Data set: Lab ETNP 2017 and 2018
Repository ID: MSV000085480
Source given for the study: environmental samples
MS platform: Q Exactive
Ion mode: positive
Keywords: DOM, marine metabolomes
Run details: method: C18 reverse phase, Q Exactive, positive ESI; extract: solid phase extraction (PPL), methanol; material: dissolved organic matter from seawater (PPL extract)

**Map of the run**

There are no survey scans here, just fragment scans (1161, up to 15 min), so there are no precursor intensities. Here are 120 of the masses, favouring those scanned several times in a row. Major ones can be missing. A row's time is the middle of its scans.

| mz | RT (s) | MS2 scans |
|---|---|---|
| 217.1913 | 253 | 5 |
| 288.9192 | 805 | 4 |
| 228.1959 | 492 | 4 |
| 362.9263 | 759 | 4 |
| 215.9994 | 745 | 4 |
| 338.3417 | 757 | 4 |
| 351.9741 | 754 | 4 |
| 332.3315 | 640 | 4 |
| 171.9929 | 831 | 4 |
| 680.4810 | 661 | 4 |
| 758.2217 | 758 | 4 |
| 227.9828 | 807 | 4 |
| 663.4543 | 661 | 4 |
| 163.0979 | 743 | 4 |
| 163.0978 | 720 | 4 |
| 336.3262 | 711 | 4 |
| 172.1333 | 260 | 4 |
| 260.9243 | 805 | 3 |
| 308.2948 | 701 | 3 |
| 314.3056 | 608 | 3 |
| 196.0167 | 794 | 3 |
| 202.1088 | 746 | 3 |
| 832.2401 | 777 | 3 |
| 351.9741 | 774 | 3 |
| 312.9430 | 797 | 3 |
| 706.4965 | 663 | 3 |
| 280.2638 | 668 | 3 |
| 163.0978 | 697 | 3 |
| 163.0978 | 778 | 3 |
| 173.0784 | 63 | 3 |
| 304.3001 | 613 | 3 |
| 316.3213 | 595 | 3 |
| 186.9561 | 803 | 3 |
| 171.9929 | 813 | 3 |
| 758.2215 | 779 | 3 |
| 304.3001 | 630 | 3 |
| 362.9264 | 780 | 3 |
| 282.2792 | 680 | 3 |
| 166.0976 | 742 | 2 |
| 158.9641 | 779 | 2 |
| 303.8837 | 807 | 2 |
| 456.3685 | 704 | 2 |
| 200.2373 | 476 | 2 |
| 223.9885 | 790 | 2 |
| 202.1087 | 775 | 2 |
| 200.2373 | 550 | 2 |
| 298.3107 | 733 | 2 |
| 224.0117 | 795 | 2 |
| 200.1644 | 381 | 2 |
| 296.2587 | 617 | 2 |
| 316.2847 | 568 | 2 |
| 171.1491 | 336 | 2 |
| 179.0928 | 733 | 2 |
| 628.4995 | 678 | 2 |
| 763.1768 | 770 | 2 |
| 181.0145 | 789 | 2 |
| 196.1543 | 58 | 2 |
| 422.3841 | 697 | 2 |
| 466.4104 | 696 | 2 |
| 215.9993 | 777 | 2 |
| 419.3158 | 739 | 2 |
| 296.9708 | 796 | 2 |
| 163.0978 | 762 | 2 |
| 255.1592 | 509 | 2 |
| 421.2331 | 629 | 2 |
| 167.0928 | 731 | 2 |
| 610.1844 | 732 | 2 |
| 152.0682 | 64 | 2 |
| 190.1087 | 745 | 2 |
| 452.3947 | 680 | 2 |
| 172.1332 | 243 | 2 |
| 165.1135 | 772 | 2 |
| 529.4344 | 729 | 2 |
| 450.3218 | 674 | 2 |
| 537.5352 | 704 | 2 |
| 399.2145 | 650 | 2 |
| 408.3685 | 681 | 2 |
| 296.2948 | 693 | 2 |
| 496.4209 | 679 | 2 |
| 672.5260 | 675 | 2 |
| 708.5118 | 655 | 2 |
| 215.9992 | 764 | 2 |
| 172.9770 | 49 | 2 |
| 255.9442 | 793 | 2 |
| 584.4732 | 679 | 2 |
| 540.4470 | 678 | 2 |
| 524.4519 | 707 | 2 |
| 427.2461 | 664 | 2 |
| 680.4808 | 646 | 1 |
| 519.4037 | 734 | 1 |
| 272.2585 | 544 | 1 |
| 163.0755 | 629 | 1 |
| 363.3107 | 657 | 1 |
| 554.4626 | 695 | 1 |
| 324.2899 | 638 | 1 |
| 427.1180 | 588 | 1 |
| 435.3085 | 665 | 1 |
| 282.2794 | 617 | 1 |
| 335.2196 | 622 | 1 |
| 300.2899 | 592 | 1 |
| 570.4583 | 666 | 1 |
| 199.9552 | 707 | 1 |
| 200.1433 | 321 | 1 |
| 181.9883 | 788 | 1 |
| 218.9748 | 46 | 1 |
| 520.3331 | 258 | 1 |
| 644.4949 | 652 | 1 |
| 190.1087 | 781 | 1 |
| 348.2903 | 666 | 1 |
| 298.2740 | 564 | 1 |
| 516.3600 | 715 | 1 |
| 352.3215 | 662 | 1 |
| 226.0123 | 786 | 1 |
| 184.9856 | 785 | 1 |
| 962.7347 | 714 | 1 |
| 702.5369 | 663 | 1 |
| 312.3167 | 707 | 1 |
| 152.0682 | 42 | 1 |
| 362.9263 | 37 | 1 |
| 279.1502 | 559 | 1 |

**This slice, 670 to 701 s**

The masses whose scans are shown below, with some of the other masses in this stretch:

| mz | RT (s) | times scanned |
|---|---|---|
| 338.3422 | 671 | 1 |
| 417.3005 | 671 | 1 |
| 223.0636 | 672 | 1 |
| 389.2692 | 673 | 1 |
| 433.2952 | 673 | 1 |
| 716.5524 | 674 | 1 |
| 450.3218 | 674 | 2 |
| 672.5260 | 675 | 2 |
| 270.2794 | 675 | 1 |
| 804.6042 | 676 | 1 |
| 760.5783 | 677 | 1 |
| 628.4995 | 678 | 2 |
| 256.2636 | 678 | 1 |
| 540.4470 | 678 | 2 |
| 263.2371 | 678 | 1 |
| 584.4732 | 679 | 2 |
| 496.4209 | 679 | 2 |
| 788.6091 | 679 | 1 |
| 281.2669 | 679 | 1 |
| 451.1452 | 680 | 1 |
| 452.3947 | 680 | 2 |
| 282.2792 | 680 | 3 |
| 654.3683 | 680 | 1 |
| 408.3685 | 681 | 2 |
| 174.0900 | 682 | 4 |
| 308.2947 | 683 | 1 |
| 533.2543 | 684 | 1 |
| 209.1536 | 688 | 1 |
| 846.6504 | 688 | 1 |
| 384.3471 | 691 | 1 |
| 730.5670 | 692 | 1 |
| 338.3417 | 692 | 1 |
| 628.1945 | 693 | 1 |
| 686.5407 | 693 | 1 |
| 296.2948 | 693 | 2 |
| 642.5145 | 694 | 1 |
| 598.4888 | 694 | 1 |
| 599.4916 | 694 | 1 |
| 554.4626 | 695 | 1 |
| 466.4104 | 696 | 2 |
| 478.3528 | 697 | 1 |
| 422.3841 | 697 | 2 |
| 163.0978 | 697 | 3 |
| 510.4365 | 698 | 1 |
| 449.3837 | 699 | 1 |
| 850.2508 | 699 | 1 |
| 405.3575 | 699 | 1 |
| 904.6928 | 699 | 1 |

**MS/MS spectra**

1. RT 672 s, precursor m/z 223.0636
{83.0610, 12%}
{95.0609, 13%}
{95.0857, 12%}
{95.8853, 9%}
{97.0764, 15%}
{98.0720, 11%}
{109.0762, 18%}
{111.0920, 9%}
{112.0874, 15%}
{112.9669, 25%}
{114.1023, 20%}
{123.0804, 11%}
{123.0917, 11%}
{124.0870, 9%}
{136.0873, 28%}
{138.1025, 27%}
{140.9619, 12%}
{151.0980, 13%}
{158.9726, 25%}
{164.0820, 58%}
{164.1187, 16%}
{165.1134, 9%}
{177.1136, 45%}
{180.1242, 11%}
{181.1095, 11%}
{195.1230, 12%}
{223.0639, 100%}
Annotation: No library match. No formula scored well. Low-mass fragments fit 151.0980 C7H11N4+, 136.0873 C7H10N3+, 124.0870 C6H10N3+, 123.0917 C7H11N2+, 111.0920 C6H11N2+, 109.0762 C6H9N2+, 97.0764 C5H9N2+, 95.0857 C7H11+, 95.0609 C5H7N2+, 83.0610 C4H7N2+.

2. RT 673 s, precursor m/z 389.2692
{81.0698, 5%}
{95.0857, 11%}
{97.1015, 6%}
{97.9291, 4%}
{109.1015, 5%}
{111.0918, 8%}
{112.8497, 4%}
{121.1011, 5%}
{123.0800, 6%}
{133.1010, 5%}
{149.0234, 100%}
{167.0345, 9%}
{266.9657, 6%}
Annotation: Composition C24H37O4+; not identified further. Likely class: Benzene and substituted derivatives.
Peak assignments: 81.0698: C6H9+ | 95.0857: C7H11+ | 97.1015: C7H13+ | 109.1015: C8H13+ | 121.1011: C9H13+ | 123.0800: C8H11O+ | 133.1010: C10H13+ | 149.0234: C8H5O3+ | 167.0345: C8H7O4+
Chance of each structure for C24H36O4 [M+H]+: 2-O-(2-cyclohexylethyl) 1-O-octyl benzene-1,2-dicarboxylate, CCCCCCCCOC(=O)c1ccccc1C(=O)OCCC1CCCCC1 11% | 2-O-(2-ethylcyclohexyl) 1-O-octyl benzene-1,2-dicarboxylate, CCCCCCCCOC(=O)c1ccccc1C(=O)OC1CCCCC1CC 6% | CCCCC(CC)COC(=O)c1ccccc1C(=O)OCCC1CCCCC1 6% | not listed 77%

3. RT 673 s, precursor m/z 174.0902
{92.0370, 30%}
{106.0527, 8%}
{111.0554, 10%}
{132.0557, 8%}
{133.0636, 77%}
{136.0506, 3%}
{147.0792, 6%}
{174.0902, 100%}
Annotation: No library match. No formula scored well. Low-mass fragments fit 132.0557 C7H6N3+.

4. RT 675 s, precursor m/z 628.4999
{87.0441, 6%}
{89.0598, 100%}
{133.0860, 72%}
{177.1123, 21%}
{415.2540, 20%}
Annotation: C32H70NO10+; most likely C32H66O10 as [M+NH4]+. No structure assigned. Likely class: Organooxygen compounds.
Peak assignments: 87.0441: C4H7O2+ | 89.0598: C4H9O2+ | 133.0860: C6H13O3+ | 177.1123: C8H17O4+ | 415.2540: C18H39O10+
Chance of each structure for C32H66O10 [M+NH4]+: CCCCCCCCCCCCCCOCCOCCOCCOCCOCCOCCOCCOCCOCCO 50% | not listed 50%

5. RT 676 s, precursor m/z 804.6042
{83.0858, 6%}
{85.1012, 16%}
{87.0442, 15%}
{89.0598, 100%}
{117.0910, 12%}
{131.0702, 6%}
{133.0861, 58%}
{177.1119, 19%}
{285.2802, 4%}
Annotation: C40H86NO14+; most likely C40H82O14 as [M+NH4]+. No structure assigned.
Peak assignments: 83.0858: C6H11+ | 85.1012: C6H13+ | 87.0442: C4H7O2+ | 89.0598: C4H9O2+ | 117.0910: C6H13O2+ | 131.0702: C6H11O3+ | 133.0861: C6H13O3+ | 177.1119: C8H17O4+ | 285.2802: C18H37O2+
Chance of each structure for C40H82O14 [M+NH4]+: CCCCCCCCCCCCCCOCCOCCOCCOCCOCCOCCOCCOCCOCCOCCOCCOCCOCCO 49% | not listed 51%

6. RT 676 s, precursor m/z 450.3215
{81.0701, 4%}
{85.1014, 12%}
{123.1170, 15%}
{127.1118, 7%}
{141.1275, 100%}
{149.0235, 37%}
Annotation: Composition C26H44NO5+; not identified further.
Peak assignments: 81.0701: C6H9+ | 85.1014: C6H13+ | 123.1170: C9H15+ | 127.1118: C8H15O+ | 141.1275: C9H17O+ | 149.0235: C8H5O3+

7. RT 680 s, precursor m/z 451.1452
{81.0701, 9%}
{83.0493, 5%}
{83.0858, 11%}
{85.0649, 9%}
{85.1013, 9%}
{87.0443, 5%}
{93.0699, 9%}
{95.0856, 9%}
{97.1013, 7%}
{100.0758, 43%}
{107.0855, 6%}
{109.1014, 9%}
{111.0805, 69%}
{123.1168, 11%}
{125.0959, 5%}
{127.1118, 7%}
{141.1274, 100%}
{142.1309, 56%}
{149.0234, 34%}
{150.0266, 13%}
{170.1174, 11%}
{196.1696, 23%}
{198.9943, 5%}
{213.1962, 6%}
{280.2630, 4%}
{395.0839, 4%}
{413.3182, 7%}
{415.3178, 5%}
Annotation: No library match. No formula scored well. Low-mass fragments fit 141.1274 C9H17O+, 127.1118 C8H15O+, 123.1168 C9H15+, 111.0805 C7H11O+, 109.1014 C8H13+, 107.0855 C8H11+, 100.0758 C5H10NO+, 97.1013 C7H13+, 95.0856 C7H11+, 93.0699 C7H9+, 85.1013 C6H13+, 85.0649 C5H9O+, 83.0858 C6H11+, 83.0493 C5H7O+, 81.0701 C6H9+.

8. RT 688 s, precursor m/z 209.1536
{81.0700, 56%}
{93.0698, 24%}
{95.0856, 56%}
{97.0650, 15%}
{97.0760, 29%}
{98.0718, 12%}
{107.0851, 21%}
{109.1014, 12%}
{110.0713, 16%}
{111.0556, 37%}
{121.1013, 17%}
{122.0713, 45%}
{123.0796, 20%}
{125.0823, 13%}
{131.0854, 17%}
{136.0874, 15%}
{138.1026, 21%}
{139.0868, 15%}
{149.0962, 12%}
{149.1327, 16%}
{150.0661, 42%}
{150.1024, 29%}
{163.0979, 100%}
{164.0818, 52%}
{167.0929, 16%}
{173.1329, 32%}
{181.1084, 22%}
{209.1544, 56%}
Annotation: Composition C13H21O2+; not identified further. A better scan would help confirm this.

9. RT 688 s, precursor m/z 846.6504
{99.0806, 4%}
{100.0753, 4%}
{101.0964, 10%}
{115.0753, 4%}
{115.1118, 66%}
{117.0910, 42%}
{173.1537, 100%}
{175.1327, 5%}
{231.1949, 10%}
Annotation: C43H92NO14+; most likely C43H88O14 as [M+NH4]+. No structure assigned. Likely class: Organooxygen compounds.
Peak assignments: 99.0806: C6H11O+ | 101.0964: C6H13O+ | 115.0753: C6H11O2+ | 115.1118: C7H15O+ | 117.0910: C6H13O2+ | 173.1537: C10H21O2+ | 175.1327: C9H19O3+ | 231.1949: C13H27O3+
Chance of each structure for C43H88O14 [M+NH4]+: CCCCOCC(C)OCC(C)OCC(C)OCC(C)OCC(C)OCC(C)OCC(C)OCC(C)OCC(C)OCC(C)OCC(C)OCC(C)OCC(C)O (in silico) 17% | CCCCOC(C)COC(C)COC(C)COC(C)COC(C)COC(C)COC(C)COC(C)COC(C)COC(C)COC(C)COC(C)COC(C)CO 9% | not listed 74%

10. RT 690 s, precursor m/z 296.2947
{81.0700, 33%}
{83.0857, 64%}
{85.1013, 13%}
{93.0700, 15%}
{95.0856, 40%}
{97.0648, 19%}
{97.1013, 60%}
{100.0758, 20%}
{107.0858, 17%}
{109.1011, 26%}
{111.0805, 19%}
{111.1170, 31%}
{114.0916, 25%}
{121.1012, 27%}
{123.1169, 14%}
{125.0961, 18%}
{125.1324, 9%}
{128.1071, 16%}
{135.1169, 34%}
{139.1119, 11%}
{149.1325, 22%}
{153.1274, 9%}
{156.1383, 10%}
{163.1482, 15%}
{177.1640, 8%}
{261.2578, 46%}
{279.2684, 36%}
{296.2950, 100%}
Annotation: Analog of Lactobacillic acid (CCCCCCC1CC1CCCCCCCCCC(=O)O); mass difference -0.9840, +HN -O. (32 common, 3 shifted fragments) So [M+H]+ of C19H37NO. Probably O replaced by NH (such as acid to amide); the site is not known.
Peak assignments: 81.0700: C6H9+ | 83.0857: C6H11+ | 85.1013: C6H13+ | 93.0700: C7H9+ | 95.0856: C7H11+ | 97.0648: C6H9O+ | 97.1013: C7H13+ | 107.0858: C8H11+ | 109.1011: C8H13+ | 111.0805: C7H11O+ | 111.1170: C8H15+ | 114.0916: C6H12NO+ | 121.1012: C9H13+ | 123.1169: C9H15+ | 125.0961: C8H13O+ | 125.1324: C9H17+ | 128.1071: C7H14NO+ | 135.1169: C10H15+ | 139.1119: C9H15O+ | 149.1325: C11H17+ | 153.1274: C10H17O+ | 261.2578: C19H33+ loss of H2O + NH3 | 279.2684: C19H35O+ loss of NH3 | 296.2950: precursor

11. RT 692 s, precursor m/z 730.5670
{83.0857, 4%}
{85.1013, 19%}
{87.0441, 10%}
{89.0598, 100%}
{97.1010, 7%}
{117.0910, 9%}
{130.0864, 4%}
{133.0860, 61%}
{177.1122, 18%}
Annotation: [M+NH4]+ of C37H76O12; a weak lead is CCCCCCCCCCCCCCCOCCOCCOCCOCCOCCOCCOCCOCCOCCOCCOCCO or something close to it.
Peak assignments: 83.0857: C6H11+ | 85.1013: C6H13+ | 87.0441: C4H7O2+ | 89.0598: C4H9O2+ | 97.1010: C7H13+ | 117.0910: C6H13O2+ | 133.0860: C6H13O3+ | 177.1122: C8H17O4+
Chance of each structure for C37H76O12 [M+NH4]+: CCCCCCCCCCCCCCCOCCOCCOCCOCCOCCOCCOCCOCCOCCOCCOCCO 41% | not listed 59%

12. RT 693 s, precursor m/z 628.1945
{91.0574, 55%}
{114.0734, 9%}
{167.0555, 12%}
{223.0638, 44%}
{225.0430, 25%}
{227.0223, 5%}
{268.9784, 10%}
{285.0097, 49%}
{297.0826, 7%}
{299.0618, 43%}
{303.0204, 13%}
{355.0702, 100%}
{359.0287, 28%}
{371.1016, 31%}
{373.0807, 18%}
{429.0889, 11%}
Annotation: Reads as siloxane background ion.

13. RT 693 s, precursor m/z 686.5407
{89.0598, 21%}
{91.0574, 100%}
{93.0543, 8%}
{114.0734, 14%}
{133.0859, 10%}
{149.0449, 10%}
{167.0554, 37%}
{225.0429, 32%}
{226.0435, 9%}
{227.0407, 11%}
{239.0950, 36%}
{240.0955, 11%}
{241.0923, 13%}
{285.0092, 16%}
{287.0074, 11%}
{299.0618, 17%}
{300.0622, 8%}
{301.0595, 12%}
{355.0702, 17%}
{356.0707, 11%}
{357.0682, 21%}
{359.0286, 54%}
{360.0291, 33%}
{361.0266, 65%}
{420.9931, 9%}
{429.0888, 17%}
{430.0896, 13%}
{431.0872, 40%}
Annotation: Best ion formula, uncertain: C35H76NO11+. A better scan would help confirm this.

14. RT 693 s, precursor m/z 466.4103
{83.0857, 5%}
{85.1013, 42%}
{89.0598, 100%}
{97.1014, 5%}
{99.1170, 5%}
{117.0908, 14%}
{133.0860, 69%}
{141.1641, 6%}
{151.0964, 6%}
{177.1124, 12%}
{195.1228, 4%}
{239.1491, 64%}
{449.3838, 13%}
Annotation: [M+NH4]+ of C25H52O6; a weak lead is CCCCCCCCCCCCCCCOCCOCCOCCOCCOCCO or something close to it.
Peak assignments: 83.0857: C6H11+ | 85.1013: C6H13+ | 97.1014: C7H13+ | 99.1170: C7H15+ | 117.0908: C6H13O2+ | 141.1641: C10H21+ | 151.0964: C6H15O4+ | 195.1228: C8H19O5+ | 239.1491: C10H23O6+ | 449.3838: C25H53O6+ loss of NH3

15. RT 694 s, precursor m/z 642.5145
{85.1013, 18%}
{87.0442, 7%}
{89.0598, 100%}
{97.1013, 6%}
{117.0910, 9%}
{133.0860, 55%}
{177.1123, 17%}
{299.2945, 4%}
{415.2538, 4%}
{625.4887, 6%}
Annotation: [M+NH4]+ of C33H68O10; a weak lead is CCCCCCCCCCCCCCCOCCOCCOCCOCCOCCOCCOCCOCCOCCO or something close to it. Likely class: Organooxygen compounds.
Peak assignments: 85.1013: C6H13+ | 87.0442: C4H7O2+ | 89.0598: C4H9O2+ | 97.1013: C7H13+ | 117.0910: C6H13O2+ | 133.0860: C6H13O3+ | 177.1123: C8H17O4+ | 299.2945: C19H39O2+ | 415.2538: C18H39O10+ | 625.4887: C33H69O10+ loss of NH3

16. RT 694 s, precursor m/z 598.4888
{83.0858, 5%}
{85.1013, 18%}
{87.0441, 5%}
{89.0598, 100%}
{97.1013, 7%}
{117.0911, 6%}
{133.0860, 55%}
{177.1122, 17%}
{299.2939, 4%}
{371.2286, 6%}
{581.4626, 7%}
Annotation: [M+NH4]+ of C31H64O9; a weak lead is CCCCCCCCCCCCCCCOCCOCCOCCOCCOCCOCCOCCOCCO or something close to it.
Peak assignments: 83.0858: C6H11+ | 85.1013: C6H13+ | 87.0441: C4H7O2+ | 97.1013: C7H13+ | 117.0911: C6H13O2+ | 299.2939: C19H39O2+ | 371.2286: C16H35O9+ | 581.4626: C31H65O9+ loss of NH3

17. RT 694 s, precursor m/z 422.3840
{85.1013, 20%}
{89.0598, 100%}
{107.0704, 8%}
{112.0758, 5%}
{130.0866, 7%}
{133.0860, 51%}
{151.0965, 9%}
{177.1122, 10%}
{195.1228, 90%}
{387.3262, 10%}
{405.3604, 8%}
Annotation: C23H52NO5+; most likely C23H48O5 as [M+NH4]+. No structure assigned.
Peak assignments: 85.1013: C6H13+ | 107.0704: C4H11O3+ | 151.0965: C6H15O4+ | 195.1228: C8H19O5+
Chance of each structure for C23H48O5 [M+NH4]+: 2-[2-[2-(2-pentadecoxyethoxy)ethoxy]ethoxy]ethanol, CCCCCCCCCCCCCCCOCCOCCOCCOCCO 52% | not listed 48%

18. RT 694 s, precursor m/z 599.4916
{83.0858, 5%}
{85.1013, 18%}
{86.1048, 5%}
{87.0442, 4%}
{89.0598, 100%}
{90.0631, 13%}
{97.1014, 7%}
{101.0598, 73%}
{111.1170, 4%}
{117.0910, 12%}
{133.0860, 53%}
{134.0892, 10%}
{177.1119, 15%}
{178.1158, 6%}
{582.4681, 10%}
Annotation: [M+NH4]+ of C31H64O9; a weak lead is CCCCCCCCCCCCCCCOCCOCCOCCOCCOCCOCCOCCOCCO or something close to it. What was isolated is the M+1 isotope of that ion.

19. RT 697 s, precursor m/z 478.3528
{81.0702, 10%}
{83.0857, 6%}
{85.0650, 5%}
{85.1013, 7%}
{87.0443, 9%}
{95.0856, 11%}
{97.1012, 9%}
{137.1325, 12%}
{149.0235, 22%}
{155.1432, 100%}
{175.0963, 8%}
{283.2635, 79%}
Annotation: Composition C28H48NO5+; not identified further.
Peak assignments: 81.0702: C6H9+ | 83.0857: C6H11+ | 85.0650: C5H9O+ | 85.1013: C6H13+ | 87.0443: C4H7O2+ | 95.0856: C7H11+ | 97.1012: C7H13+ | 137.1325: C10H17+ | 149.0235: C8H5O3+ | 155.1432: C10H19O+ | 175.0963: C8H15O4+ | 283.2635: C18H35O2+

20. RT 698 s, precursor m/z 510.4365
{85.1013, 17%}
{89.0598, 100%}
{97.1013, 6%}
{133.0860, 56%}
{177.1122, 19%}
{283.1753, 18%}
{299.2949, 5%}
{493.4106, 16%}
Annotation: [M+NH4]+ of C27H56O7; a weak lead is CCCCCCCCCCCCCCCOCCOCCOCCOCCOCCOCCO or something close to it.
Peak assignments: 85.1013: C6H13+ | 97.1013: C7H13+ | 283.1753: C12H27O7+ | 493.4106: C27H57O7+ loss of NH3

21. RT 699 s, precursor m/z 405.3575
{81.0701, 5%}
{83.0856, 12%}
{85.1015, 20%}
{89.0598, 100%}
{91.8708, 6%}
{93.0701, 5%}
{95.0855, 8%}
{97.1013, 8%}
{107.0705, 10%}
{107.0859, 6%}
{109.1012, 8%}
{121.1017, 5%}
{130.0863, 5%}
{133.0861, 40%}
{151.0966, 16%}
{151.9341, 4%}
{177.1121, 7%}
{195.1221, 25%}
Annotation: Elutes with scan 17, and together they fit one molecule, C23H48O5, as [M+NH4]+ there and [M+H]+ here. [M+H]+ of C23H48O5; a weak lead is 2-[2-[2-(2-pentadecoxyethoxy)ethoxy]ethoxy]ethanol, CCCCCCCCCCCCCCCOCCOCCOCCOCCO or something close to it. Likely class: Organooxygen compounds.
Peak assignments: 81.0701: C6H9+ | 83.0856: C6H11+ | 85.1015: C6H13+ | 93.0701: C7H9+ | 95.0855: C7H11+ | 97.1013: C7H13+ | 107.0705: C4H11O3+ | 107.0859: C8H11+ | 109.1012: C8H13+ | 121.1017: C9H13+ | 151.0966: C6H15O4+ | 195.1221: C8H19O5+

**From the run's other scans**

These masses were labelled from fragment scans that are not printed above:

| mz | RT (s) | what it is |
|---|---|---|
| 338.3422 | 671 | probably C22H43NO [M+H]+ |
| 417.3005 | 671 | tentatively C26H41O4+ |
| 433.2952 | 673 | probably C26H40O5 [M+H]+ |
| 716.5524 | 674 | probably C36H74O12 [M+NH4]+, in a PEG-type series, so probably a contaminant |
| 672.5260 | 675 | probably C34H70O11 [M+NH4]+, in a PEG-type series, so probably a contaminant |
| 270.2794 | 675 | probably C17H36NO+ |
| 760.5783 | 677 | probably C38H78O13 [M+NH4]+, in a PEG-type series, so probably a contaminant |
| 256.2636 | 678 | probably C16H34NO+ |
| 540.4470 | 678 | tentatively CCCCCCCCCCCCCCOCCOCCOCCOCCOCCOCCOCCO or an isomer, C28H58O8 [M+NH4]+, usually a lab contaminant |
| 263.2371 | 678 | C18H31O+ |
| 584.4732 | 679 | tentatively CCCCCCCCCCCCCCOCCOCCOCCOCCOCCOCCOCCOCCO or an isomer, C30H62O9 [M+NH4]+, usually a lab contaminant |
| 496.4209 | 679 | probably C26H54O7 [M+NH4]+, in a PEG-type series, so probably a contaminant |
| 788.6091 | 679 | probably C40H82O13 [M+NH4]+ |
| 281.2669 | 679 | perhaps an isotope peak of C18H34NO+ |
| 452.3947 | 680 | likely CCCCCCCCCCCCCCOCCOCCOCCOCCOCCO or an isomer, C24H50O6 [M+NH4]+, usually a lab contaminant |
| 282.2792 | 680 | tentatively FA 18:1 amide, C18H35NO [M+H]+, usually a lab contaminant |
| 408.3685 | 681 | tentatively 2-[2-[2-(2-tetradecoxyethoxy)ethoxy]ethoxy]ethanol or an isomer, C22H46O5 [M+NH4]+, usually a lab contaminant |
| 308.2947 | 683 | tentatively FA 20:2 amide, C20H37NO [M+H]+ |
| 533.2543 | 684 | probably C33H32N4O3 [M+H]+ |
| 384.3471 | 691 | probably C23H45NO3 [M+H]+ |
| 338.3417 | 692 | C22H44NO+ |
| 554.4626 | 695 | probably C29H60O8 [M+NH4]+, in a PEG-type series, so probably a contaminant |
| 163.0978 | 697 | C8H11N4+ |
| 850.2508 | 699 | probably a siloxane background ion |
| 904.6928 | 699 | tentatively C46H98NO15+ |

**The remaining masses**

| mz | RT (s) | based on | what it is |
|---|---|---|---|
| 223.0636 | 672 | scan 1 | unlabelled |
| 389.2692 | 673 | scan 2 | C24H37O4+ |
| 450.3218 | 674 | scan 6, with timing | probably [M+NH4]+ of the molecule that gives 433.2952 (C26H40O5) |
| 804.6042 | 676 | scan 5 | probably C40H82O14 [M+NH4]+, in a PEG-type series, so probably a contaminant |
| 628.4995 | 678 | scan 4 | probably C32H66O10 [M+NH4]+, in a PEG-type series, so probably a contaminant |
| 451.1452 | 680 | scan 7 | unlabelled |
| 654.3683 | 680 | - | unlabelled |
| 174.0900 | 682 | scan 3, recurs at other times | unlabelled (perhaps background, or a peak's tail) |
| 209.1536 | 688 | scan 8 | probably C13H21O2+ |
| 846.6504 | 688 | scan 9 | probably C43H88O14 [M+NH4]+ |
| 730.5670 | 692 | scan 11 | tentatively CCCCCCCCCCCCCCCOCCOCCOCCOCCOCCOCCOCCOCCOCCOCCOCCO or an isomer, C37H76O12 [M+NH4]+, usually a lab contaminant |
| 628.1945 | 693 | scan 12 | probably a siloxane background ion |
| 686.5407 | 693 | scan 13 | tentatively C35H76NO11+, in a PEG-type series, so probably a contaminant |
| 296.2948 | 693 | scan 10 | probably C19H37NO [M+H]+ |
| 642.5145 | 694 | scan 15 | tentatively CCCCCCCCCCCCCCCOCCOCCOCCOCCOCCOCCOCCOCCOCCO or an isomer, C33H68O10 [M+NH4]+, usually a lab contaminant |
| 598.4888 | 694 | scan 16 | tentatively CCCCCCCCCCCCCCCOCCOCCOCCOCCOCCOCCOCCOCCO or an isomer, C31H64O9 [M+NH4]+, usually a lab contaminant |
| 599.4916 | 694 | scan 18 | perhaps an isotope peak of C31H68NO9+ |
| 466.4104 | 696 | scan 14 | tentatively CCCCCCCCCCCCCCCOCCOCCOCCOCCOCCO or an isomer, C25H52O6 [M+NH4]+, usually a lab contaminant |
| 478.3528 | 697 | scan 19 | C28H48NO5+ |
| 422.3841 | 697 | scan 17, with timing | probably [M+NH4]+ of the molecule that gives 405.3575 (C23H48O5), usually a lab contaminant |
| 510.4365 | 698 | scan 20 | tentatively CCCCCCCCCCCCCCCOCCOCCOCCOCCOCCOCCO or an isomer, C27H56O7 [M+NH4]+, usually a lab contaminant |
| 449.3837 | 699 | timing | probably [M+H]+ of the molecule that gives 466.4104 (tentatively CCCCCCCCCCCCCCCOCCOCCOCCOCCOCCO or an isomer), usually a lab contaminant |
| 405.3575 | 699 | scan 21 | tentatively 2-[2-[2-(2-pentadecoxyethoxy)ethoxy]ethoxy]ethanol or an isomer, C23H48O5 [M+H]+, usually a lab contaminant |

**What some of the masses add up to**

- At 673 s, 2 masses probably come from one molecule, C26H40O5: 433.2952 [M+H]+ and 450.3218 [M+NH4]+.
- At 696 s, 2 masses probably come from one molecule, tentatively CCCCCCCCCCCCCCCOCCOCCOCCOCCOCCO or an isomer (C25H52O6), usually a lab contaminant: 466.4104 [M+NH4]+ and 449.3837 [M+H]+.
- At 699 s, 2 masses probably come from one molecule, tentatively 2-[2-[2-(2-pentadecoxyethoxy)ethoxy]ethoxy]ethanol or an isomer (C23H48O5), usually a lab contaminant: 405.3575 [M+H]+ and 422.3841 [M+NH4]+.